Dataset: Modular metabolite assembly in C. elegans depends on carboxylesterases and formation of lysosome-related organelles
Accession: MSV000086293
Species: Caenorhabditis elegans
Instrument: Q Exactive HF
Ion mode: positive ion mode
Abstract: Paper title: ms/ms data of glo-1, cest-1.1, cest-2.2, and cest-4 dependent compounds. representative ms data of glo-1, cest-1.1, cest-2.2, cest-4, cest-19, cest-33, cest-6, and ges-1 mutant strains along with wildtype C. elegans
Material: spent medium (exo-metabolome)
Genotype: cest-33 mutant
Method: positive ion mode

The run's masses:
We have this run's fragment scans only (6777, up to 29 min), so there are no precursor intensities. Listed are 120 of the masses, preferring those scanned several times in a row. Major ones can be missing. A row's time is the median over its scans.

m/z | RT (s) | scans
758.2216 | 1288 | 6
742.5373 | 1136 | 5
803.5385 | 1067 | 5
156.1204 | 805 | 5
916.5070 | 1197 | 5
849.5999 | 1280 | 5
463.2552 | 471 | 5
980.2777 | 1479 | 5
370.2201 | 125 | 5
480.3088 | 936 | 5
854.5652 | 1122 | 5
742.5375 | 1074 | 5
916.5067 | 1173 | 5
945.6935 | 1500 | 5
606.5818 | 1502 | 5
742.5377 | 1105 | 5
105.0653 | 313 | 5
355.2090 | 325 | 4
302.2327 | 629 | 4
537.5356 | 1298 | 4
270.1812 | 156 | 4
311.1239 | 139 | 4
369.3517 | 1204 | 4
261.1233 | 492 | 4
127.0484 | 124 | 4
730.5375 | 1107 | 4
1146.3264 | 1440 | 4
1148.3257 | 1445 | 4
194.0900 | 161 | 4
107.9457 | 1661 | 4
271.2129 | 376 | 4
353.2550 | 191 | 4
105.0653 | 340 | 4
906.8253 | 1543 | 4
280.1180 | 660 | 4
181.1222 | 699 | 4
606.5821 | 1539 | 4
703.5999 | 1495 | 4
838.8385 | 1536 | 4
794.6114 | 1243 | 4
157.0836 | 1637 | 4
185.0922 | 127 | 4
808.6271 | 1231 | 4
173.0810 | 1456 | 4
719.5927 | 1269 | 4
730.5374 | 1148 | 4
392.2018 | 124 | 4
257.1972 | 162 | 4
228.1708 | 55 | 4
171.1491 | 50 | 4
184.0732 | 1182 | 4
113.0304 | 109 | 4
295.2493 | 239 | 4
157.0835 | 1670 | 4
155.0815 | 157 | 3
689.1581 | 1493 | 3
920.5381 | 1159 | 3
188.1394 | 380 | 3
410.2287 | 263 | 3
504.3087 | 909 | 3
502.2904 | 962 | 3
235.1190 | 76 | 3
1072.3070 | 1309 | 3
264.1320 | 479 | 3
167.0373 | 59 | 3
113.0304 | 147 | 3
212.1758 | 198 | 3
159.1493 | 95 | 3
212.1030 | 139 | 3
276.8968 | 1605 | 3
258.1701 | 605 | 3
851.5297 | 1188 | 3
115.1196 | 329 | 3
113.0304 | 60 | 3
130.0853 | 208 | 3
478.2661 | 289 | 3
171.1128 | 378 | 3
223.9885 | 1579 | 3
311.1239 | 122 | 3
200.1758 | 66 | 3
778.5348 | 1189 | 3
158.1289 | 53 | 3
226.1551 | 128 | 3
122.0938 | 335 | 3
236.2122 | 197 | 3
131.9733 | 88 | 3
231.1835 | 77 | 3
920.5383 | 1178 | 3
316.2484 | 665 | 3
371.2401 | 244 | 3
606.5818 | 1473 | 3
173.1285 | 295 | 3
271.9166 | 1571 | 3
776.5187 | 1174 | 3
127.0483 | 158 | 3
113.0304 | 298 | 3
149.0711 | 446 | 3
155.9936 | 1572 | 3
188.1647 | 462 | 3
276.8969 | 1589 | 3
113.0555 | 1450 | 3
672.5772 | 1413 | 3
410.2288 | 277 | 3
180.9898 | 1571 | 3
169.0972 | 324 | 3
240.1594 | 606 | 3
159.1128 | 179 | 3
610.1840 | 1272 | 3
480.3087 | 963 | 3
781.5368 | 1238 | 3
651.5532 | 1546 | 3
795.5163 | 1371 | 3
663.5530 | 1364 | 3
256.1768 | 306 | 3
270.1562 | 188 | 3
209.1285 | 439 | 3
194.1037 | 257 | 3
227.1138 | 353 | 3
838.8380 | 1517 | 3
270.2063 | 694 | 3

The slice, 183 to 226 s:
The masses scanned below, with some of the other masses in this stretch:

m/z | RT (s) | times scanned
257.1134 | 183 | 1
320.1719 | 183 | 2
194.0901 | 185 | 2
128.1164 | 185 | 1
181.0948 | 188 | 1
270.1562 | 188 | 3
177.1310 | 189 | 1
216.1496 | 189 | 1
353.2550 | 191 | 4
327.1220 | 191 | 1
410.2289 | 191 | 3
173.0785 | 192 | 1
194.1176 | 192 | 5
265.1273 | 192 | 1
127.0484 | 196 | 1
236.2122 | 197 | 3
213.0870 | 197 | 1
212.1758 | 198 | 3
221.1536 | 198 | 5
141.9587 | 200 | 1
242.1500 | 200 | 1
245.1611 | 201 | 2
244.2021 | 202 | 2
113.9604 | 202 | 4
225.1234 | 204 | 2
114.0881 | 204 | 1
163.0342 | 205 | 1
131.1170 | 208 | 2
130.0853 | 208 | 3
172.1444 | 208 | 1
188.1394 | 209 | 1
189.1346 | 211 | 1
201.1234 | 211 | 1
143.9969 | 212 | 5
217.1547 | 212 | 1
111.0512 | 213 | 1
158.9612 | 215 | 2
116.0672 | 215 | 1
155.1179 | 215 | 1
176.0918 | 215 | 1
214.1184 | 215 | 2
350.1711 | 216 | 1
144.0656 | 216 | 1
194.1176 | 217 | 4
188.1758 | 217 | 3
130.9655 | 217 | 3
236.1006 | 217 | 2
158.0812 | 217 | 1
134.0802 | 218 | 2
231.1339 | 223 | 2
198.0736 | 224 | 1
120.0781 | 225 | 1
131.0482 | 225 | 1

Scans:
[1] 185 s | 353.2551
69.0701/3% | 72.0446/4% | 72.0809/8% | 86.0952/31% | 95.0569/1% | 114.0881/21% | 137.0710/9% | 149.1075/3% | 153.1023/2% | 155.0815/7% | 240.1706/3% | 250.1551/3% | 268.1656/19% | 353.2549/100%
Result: Small ions: 72.0809 C4H10N+, 72.0446 C3H6NO+, 69.0701 C5H9+.

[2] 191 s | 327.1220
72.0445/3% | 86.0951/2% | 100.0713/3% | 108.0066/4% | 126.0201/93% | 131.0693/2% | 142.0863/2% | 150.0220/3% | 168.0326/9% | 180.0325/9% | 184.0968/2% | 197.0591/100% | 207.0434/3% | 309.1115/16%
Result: Likely CC(C)(CO)C(O)C(=O)NCCC(=O)NCCS(=O)(=O)O (C11H22N2O7S, [M+H]+). (p = 0.78).
Assigned peaks:
- 168.0326 = C4H10NO4S+
- 180.0325 = C5H10NO4S+
- 197.0591 = C5H13N2O4S+
Candidates for C11H22N2O7S [M+H]+, with the chance of each:
- CC(C)(CO)C(O)C(=O)NCCC(=O)NCCS(=O)(=O)O (0.78)
- something else (0.22)

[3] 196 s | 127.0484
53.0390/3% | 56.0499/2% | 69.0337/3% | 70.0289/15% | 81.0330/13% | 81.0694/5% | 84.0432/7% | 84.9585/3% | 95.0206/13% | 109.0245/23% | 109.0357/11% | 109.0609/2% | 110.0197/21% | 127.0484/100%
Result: Losses from the precursor: HNCO to 84.0432. Small ions: 81.0330 C5H5O+.

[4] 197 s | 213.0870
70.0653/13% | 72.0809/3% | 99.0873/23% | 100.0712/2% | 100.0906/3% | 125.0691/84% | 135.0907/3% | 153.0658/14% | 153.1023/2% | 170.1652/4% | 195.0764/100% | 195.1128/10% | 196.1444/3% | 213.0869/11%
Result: Ion formula probably C9H13N2O4+. The call may need more than this one scan. (p = 0.80).
Assigned peaks:
- 70.0653 = C4H8N+
- 153.0658 = C7H9N2O2+
- 195.0764 = C9H11N2O3+
- 213.0869 = C9H13N2O4+ precursor
Candidates for C9H12N2O4 [M+H]+, with the chance of each:
- O=C(O)CC1NC(=O)C2CCCN2C1=O (0.40)
- something else (0.60)

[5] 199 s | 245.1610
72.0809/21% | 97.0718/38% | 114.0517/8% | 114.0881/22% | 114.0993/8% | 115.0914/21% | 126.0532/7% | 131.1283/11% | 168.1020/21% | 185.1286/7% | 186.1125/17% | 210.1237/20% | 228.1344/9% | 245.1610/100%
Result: Ion C10H21N4O3+, likely [M+H]+ of C10H20N4O3; structure open. (p = 0.96).
Assigned peaks:
- 72.0809 = C4H10N+
- 126.0532 = C4H6N4O+•
- 131.1283 = C5H15N4+
- 168.1020 = C9H14NO2+
- 185.1286 = C9H17N2O2+
- 186.1125 = C9H16NO3+
- 210.1237 = C10H16N3O2+
- 228.1344 = C10H18N3O3+
- 245.1610 = C10H21N4O3+ precursor
Candidates for C10H20N4O3 [M+H]+, with the chance of each:
- N=C(N)NCCCCNC(=O)CCCC(=O)O (in silico) (0.15)
- something else (0.85)

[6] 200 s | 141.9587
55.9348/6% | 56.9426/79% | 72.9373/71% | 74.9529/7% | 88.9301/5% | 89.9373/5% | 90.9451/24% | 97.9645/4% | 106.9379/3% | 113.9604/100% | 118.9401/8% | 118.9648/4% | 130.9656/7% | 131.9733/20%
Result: Likely inorganic or metal-containing ion. (p = 0.80)

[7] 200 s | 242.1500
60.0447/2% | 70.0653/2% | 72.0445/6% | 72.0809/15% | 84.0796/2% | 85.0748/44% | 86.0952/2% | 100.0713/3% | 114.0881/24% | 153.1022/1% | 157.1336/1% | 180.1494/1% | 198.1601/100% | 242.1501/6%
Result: Ion formula probably C11H20N3O3+. (p = 0.55).
Assigned peaks:
- 72.0445 = C3H6NO+
- 72.0809 = C4H10N+
- 85.0748 = C4H9N2+
- 198.1601 = C10H20N3O+
- 242.1501 = C11H20N3O3+ precursor

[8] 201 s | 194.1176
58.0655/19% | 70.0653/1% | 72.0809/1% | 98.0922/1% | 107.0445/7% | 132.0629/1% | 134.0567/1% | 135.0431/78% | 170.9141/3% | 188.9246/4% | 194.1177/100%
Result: [M]+ of C11H16NO2; best candidate, uncertain: (4-carboxyphenyl)methyl-trimethylazanium, C[N+](C)(C)Cc1ccc(C(=O)O)cc1. (p = 0.58).
Assigned peaks:
- 58.0655 = C3H8N+
- 135.0431 = C8H7O2+
- 194.1177 = C11H16NO2+ precursor
Candidates for C11H16NO2 [M]+, with the chance of each:
- (4-carboxyphenyl)methyl-trimethylazanium, C[N+](C)(C)Cc1ccc(C(=O)O)cc1 (0.58)
- (3-carboxyphenyl)methyl-trimethylazanium, C[N+](C)(C)Cc1cccc(C(=O)O)c1 (0.06)
- something else (0.36)

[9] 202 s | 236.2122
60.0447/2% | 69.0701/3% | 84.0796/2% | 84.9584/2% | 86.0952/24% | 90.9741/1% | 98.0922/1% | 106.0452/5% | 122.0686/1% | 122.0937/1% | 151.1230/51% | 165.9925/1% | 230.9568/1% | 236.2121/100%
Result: Ion formula probably C14H26N3+. The call may need more than this one scan. (p = 0.83).
Assigned peaks:
- 69.0701 = C5H9+
- 86.0952 = C5H12N+
- 151.1230 = C9H15N2+
- 236.2121 = C14H26N3+ precursor

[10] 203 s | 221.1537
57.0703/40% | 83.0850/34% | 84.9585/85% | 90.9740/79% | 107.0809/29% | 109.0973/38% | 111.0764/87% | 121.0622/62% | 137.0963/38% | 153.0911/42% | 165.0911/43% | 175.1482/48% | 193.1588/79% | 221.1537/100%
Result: Ion C14H21O2+, likely [M+H]+ of C14H20O2; structure open.

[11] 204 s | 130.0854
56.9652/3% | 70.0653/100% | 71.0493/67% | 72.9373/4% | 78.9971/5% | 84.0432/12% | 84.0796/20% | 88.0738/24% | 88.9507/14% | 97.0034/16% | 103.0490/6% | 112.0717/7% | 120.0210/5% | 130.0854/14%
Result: Composition C6H12NO2+; not identified further. (p = 0.91).
Assigned peaks:
- 70.0653 = C4H8N+
- 71.0493 = C4H7O+
- 84.0432 = C4H6NO+
- 84.0796 = C5H10N+
- 130.0854 = C6H12NO2+ precursor
Candidates for C6H11NO2 [M+H]+, with the chance of each:
- 4-Acetamidobutanal, CC(=O)NCCCC=O (0.10)
- 1-(2-hydroxypyrrolidin-1-yl)ethanone, CC(=O)N1CCCC1O (0.06)
- (2,4-dimethyl-5H-1,3-oxazol-4-yl)methanol, CC1=NC(C)(CO)CO1 (0.05)
- something else (0.79)

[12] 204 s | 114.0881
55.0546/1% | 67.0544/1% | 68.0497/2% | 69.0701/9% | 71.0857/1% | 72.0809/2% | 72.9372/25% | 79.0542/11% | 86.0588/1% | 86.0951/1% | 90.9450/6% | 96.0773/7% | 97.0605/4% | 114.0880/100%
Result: Losses from the precursor: NH3 to 97.0605, H2O to 96.0773.

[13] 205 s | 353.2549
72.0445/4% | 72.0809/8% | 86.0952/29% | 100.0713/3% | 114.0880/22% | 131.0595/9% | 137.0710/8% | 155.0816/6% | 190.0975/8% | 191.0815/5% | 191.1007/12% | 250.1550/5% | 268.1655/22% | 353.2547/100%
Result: Small ions: 131.0595 C8H7N2+, 72.0809 C4H10N+, 72.0445 C3H6NO+.

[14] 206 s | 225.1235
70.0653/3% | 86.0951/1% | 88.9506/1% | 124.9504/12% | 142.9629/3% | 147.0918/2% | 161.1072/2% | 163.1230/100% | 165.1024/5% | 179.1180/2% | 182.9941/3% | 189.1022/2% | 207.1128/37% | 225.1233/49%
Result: Ion C11H17N2O3+, likely [M+H]+ of C11H16N2O3; structure open. (p = 0.94).
Assigned peaks:
- 163.1230 = C10H15N2+
- 165.1024 = C9H13N2O+
- 207.1128 = C11H15N2O2+
- 225.1233 = C11H17N2O3+ precursor

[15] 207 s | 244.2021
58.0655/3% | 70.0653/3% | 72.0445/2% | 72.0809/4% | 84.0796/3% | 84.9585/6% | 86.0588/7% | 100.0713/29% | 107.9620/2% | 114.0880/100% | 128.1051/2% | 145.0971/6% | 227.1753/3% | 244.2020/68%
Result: Composition C12H26N3O2+; not identified further. This scan alone may not settle the call. Much of the strong signal is not assigned to this ion.

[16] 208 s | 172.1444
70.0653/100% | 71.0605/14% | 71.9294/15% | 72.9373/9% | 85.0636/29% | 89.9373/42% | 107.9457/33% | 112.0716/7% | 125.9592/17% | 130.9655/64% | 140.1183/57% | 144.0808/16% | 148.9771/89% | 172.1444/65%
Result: Ion formula probably C8H18N3O+. Much of the strong signal is not assigned to this ion.

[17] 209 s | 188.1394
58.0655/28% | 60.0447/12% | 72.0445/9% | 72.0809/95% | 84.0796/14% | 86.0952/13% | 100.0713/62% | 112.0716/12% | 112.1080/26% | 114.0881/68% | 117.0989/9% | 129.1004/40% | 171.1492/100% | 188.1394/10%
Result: Ion C8H18N3O2+, likely [M+H]+ of C8H17N3O2; structure open.

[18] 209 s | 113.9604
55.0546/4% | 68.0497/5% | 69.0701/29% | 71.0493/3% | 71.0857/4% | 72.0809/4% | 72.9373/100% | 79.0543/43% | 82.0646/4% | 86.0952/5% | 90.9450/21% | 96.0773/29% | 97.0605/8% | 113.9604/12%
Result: Not annotated.

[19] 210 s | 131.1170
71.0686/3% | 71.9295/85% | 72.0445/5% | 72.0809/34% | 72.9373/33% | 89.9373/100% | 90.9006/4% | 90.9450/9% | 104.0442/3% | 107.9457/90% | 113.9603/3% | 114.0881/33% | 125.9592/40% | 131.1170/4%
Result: Small ions: 72.0809 C4H10N+, 72.0445 C3H6NO+.

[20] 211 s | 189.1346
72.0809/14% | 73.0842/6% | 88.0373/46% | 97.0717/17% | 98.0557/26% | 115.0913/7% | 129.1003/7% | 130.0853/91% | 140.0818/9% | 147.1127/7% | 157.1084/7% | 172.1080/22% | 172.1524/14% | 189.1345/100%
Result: Ion C7H17N4O2+, likely [M+H]+ of C7H16N4O2; structure open. (p = 0.98).
Assigned peaks:
- 72.0809 = C4H10N+
- 130.0853 = C6H12NO2+
- 140.0818 = C6H10N3O+
- 147.1127 = C6H15N2O2+
- 157.1084 = C6H13N4O+
- 172.1080 = C7H14N3O2+
- 189.1345 = C7H17N4O2+ precursor
Candidates for C7H16N4O2 [M+H]+, with the chance of each:
- N=C(N)NCCCCNC(=O)CO (in silico) (0.11)
- Homoarginine, N=C(N)NCCCCC(N)C(=O)O (0.04)
- something else (0.85)

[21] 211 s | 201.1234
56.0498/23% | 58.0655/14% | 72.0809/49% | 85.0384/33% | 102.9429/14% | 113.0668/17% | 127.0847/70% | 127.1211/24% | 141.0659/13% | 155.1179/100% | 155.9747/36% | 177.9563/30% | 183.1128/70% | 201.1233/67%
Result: Ion formula probably C9H17N2O3+. The call may need more than this one scan. (p = 0.84).
Assigned peaks:
- 56.0498 = C3H6N+
- 58.0655 = C3H8N+
- 72.0809 = C4H10N+
- 85.0384 = C3H5N2O+
- 141.0659 = C6H9N2O2+
- 155.1179 = C8H15N2O+
- 183.1128 = C9H15N2O2+
- 201.1233 = C9H17N2O3+ precursor
Candidates for C9H16N2O3 [M+H]+, with the chance of each:
- 3-[(1R)-1-hydroxyethyl]-6-propan-2-ylpiperazine-2,5-dione, CC(C)C1NC(=O)C(C(C)O)NC1=O (0.29)
- something else (0.71)

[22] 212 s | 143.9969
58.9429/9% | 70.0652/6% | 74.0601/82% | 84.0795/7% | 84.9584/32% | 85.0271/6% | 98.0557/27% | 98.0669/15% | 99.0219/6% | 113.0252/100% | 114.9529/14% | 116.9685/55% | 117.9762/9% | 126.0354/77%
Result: No annotation.

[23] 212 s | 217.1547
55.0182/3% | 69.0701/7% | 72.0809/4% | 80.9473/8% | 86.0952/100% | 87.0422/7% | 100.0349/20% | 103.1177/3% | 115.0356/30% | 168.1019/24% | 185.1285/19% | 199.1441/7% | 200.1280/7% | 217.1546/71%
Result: Ion formula probably C10H21N2O3+. The call may need more than this one scan. (p = 0.78).
Assigned peaks:
- 69.0701 = C5H9+
- 86.0952 = C5H12N+
- 168.1019 = C9H14NO2+
- 185.1285 = C9H17N2O2+
- 199.1441 = C10H19N2O2+
- 200.1280 = C10H18NO3+
- 217.1546 = C10H21N2O3+ precursor
Candidates for C10H20N2O3 [M+H]+, with the chance of each:
- CCCCCC(=O)NC(CCN)C(=O)O (in silico) (0.15)
- something else (0.85)

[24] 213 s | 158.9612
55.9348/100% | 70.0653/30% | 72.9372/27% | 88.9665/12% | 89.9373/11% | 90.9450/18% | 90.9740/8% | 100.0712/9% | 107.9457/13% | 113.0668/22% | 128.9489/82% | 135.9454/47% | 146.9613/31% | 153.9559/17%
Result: Likely inorganic or metal-containing ion. (p = 0.80)

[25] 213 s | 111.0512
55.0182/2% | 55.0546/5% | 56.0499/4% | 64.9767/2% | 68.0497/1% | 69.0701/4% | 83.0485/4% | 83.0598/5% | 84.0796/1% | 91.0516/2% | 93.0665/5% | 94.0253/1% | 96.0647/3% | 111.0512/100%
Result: Losses from the precursor: NH3 to 94.0253.

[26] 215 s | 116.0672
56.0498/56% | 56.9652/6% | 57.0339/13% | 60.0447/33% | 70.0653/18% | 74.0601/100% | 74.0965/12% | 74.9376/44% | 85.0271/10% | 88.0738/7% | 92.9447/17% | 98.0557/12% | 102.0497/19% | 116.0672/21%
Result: Losses from the precursor: H2O to 98.0557.

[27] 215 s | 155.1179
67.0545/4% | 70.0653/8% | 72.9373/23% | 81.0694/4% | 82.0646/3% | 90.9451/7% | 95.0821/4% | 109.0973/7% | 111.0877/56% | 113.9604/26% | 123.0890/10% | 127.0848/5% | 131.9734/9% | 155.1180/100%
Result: Ion formula probably C8H15N2O+.

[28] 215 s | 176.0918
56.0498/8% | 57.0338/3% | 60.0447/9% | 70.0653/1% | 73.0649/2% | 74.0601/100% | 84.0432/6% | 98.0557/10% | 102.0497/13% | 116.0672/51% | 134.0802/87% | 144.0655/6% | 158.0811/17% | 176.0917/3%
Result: Ion C7H14NO4+, likely [M+H]+ of C7H13NO4; structure open. (p = 0.99). Class: Carboxylic acids and derivatives.
Assigned peaks:
- 56.0498 = C3H6N+
- 60.0447 = C2H6NO+
- 74.0601 = C3H8NO+
- 84.0432 = C4H6NO+
- 134.0802 = C5H12NO3+
- 144.0655 = C6H10NO3+
- 158.0811 = C7H12NO3+
- 176.0917 = C7H14NO4+ precursor

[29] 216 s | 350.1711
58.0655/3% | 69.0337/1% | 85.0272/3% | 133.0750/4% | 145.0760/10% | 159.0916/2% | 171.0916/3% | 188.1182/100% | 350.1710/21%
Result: Ion C17H24N3O5+, likely [M+H]+ of C17H23N3O5; structure open. (p = 0.78).
Assigned peaks:
- 145.0760 = C9H9N2+
- 188.1182 = C11H14N3+
- 350.1710 = C17H24N3O5+ precursor

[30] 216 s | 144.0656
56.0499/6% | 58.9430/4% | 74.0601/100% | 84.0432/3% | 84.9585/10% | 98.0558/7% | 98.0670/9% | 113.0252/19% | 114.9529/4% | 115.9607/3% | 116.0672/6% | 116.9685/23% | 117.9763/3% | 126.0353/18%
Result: Ion C6H10NO3+, likely [M+H]+ of C6H9NO3; structure open. (p = 0.81).
Assigned peaks:
- 56.0499 = C3H6N+
- 74.0601 = C3H8NO+

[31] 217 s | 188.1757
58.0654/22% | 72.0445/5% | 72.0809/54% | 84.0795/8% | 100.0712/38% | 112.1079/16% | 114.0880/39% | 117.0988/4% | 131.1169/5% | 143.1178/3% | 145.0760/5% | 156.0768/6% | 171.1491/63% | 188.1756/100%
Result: [M+H]+ of C9H21N3O; best candidate, uncertain: N8-Acetylspermidine, CC(=O)NCCCCNCCCN. This scan alone may not settle the call. (p = 0.66).
Assigned peaks:
- 58.0654 = C3H8N+
- 72.0445 = C3H6NO+
- 72.0809 = C4H10N+
- 84.0795 = C5H10N+
- 131.1169 = C6H15N2O+
- 143.1178 = C7H15N2O+
- 171.1491 = C9H19N2O+
- 188.1756 = C9H22N3O+ precursor
Candidates for C9H21N3O [M+H]+, with the chance of each:
- N8-Acetylspermidine, CC(=O)NCCCCNCCCN (0.66)
- 6-amino-N-(3-aminopropyl)hexanamide, NCCCCCC(=O)NCCCN (0.03)
- something else (0.31)

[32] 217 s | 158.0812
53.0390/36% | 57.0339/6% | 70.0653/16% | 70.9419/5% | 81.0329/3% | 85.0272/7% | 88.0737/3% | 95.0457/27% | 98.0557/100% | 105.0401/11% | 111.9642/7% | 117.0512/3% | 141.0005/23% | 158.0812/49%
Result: Composition C7H12NO3+; not identified further. This scan alone may not settle the call. Much of the strong signal is not assigned to this ion.

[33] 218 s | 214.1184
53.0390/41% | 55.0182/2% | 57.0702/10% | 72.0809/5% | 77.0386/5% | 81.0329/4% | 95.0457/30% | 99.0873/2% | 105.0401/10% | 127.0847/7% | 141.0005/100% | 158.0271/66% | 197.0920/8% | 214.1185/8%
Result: Ion formula probably C9H16N3O3+. This scan alone may not settle the call. Much of the strong signal is not assigned to this ion.

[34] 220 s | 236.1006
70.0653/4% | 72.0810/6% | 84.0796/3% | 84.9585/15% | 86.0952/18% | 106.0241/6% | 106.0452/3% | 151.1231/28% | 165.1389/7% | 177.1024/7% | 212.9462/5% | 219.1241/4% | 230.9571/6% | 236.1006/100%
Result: Ion C9H15N3NaO3+, likely [M+Na]+ of C9H15N3O3; structure open. (p = 0.80). Class: Carboxylic acids and derivatives. Another ion of the same compound would help confirm this.
Assigned peaks:
- 70.0653 = C4H8N+
- 72.0810 = C4H10N+
- 84.0796 = C5H10N+
- 86.0952 = C5H12N+
- 236.1006 = C9H15N3NaO3+ precursor

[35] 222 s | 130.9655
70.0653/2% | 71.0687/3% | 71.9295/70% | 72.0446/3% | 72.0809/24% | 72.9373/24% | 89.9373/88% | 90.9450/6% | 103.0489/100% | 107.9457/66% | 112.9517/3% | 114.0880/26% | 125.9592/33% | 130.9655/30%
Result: Likely inorganic or metal-containing ion. (p = 0.80)

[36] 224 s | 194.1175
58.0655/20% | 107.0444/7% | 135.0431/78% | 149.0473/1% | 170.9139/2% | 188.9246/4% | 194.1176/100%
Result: [M]+ of C11H16NO2; best candidate, uncertain: (4-carboxyphenyl)methyl-trimethylazanium, C[N+](C)(C)Cc1ccc(C(=O)O)cc1. (p = 0.58).
Assigned peaks:
- 58.0655 = C3H8N+
- 135.0431 = C8H7O2+
- 194.1176 = C11H16NO2+ precursor
Candidates for C11H16NO2 [M]+, with the chance of each:
- (4-carboxyphenyl)methyl-trimethylazanium, C[N+](C)(C)Cc1ccc(C(=O)O)cc1 (0.58)
- (3-carboxyphenyl)methyl-trimethylazanium, C[N+](C)(C)Cc1cccc(C(=O)O)c1 (0.06)
- something else (0.36)

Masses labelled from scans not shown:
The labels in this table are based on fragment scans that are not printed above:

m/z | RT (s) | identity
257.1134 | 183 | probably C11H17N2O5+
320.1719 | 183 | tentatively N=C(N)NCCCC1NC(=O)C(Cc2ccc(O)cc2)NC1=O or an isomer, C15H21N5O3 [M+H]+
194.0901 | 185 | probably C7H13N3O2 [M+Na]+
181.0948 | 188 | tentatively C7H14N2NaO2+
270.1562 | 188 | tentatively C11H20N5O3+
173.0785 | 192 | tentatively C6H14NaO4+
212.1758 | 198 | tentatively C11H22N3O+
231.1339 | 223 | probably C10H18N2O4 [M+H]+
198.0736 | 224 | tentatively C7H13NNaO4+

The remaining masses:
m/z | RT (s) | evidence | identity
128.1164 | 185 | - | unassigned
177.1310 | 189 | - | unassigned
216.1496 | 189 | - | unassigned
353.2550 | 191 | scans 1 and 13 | unassigned
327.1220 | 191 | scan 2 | likely CC(C)(CO)C(O)C(=O)NCCC(=O)NCCS(=O)(=O)O, C11H22N2O7S [M+H]+
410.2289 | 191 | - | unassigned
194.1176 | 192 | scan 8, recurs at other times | tentatively (4-carboxyphenyl)methyl-trimethylazanium, C11H16NO2 [M]+, usually a lab contaminant (perhaps background, or a peak's tail)
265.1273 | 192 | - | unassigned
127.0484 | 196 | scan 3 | unassigned
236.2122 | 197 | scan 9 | tentatively C14H26N3+
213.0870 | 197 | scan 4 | tentatively C9H13N2O4+
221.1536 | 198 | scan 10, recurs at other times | probably C14H20O2 [M+H]+ (perhaps background, or a peak's tail)
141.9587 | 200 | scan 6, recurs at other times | probably an inorganic or metal-containing ion (perhaps background, or a peak's tail)
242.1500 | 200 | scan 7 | tentatively C11H20N3O3+
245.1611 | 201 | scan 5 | probably C10H20N4O3 [M+H]+
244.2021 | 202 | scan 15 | probably C12H26N3O2+ (the spectrum may be mixed)
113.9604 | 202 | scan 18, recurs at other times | unassigned (perhaps background, or a peak's tail)
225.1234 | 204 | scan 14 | probably C11H16N2O3 [M+H]+
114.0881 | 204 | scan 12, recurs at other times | unassigned (perhaps background, or a peak's tail)
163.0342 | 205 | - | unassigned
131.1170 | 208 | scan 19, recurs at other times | unassigned (perhaps background, or a peak's tail)
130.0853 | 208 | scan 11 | C6H12NO2+
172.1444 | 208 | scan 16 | tentatively C8H18N3O+ (the spectrum may be mixed)
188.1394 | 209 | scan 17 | probably C8H17N3O2 [M+H]+
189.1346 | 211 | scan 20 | probably C7H16N4O2 [M+H]+
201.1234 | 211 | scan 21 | tentatively C9H17N2O3+
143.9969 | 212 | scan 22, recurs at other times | unassigned (perhaps background, or a peak's tail)
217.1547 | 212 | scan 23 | tentatively C10H21N2O3+
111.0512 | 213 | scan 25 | unassigned
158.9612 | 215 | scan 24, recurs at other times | probably an inorganic or metal-containing ion (perhaps background, or a peak's tail)
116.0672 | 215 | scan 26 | unassigned
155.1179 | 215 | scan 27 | tentatively C8H15N2O+
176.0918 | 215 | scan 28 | probably C7H13NO4 [M+H]+
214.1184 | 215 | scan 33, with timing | probably [M+H]+ of the molecule that gives 236.1006 (C9H15N3O3)
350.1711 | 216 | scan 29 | probably C17H23N3O5 [M+H]+
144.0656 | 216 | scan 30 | probably C6H9NO3 [M+H]+
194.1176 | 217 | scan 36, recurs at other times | tentatively (4-carboxyphenyl)methyl-trimethylazanium, C11H16NO2 [M]+, usually a lab contaminant (perhaps background, or a peak's tail)
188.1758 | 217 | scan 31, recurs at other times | tentatively N8-Acetylspermidine, C9H21N3O [M+H]+ (perhaps background, or a peak's tail)
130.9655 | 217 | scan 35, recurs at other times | probably an inorganic or metal-containing ion (perhaps background, or a peak's tail)
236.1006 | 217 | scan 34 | probably C9H15N3O3 [M+Na]+
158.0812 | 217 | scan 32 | probably C7H12NO3+ (the spectrum may be mixed)
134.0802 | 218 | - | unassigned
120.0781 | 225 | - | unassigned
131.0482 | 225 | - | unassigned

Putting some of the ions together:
- At 217 s, 2 masses probably come from one molecule, C9H15N3O3: 236.1006 [M+Na]+ and 214.1184 [M+H]+.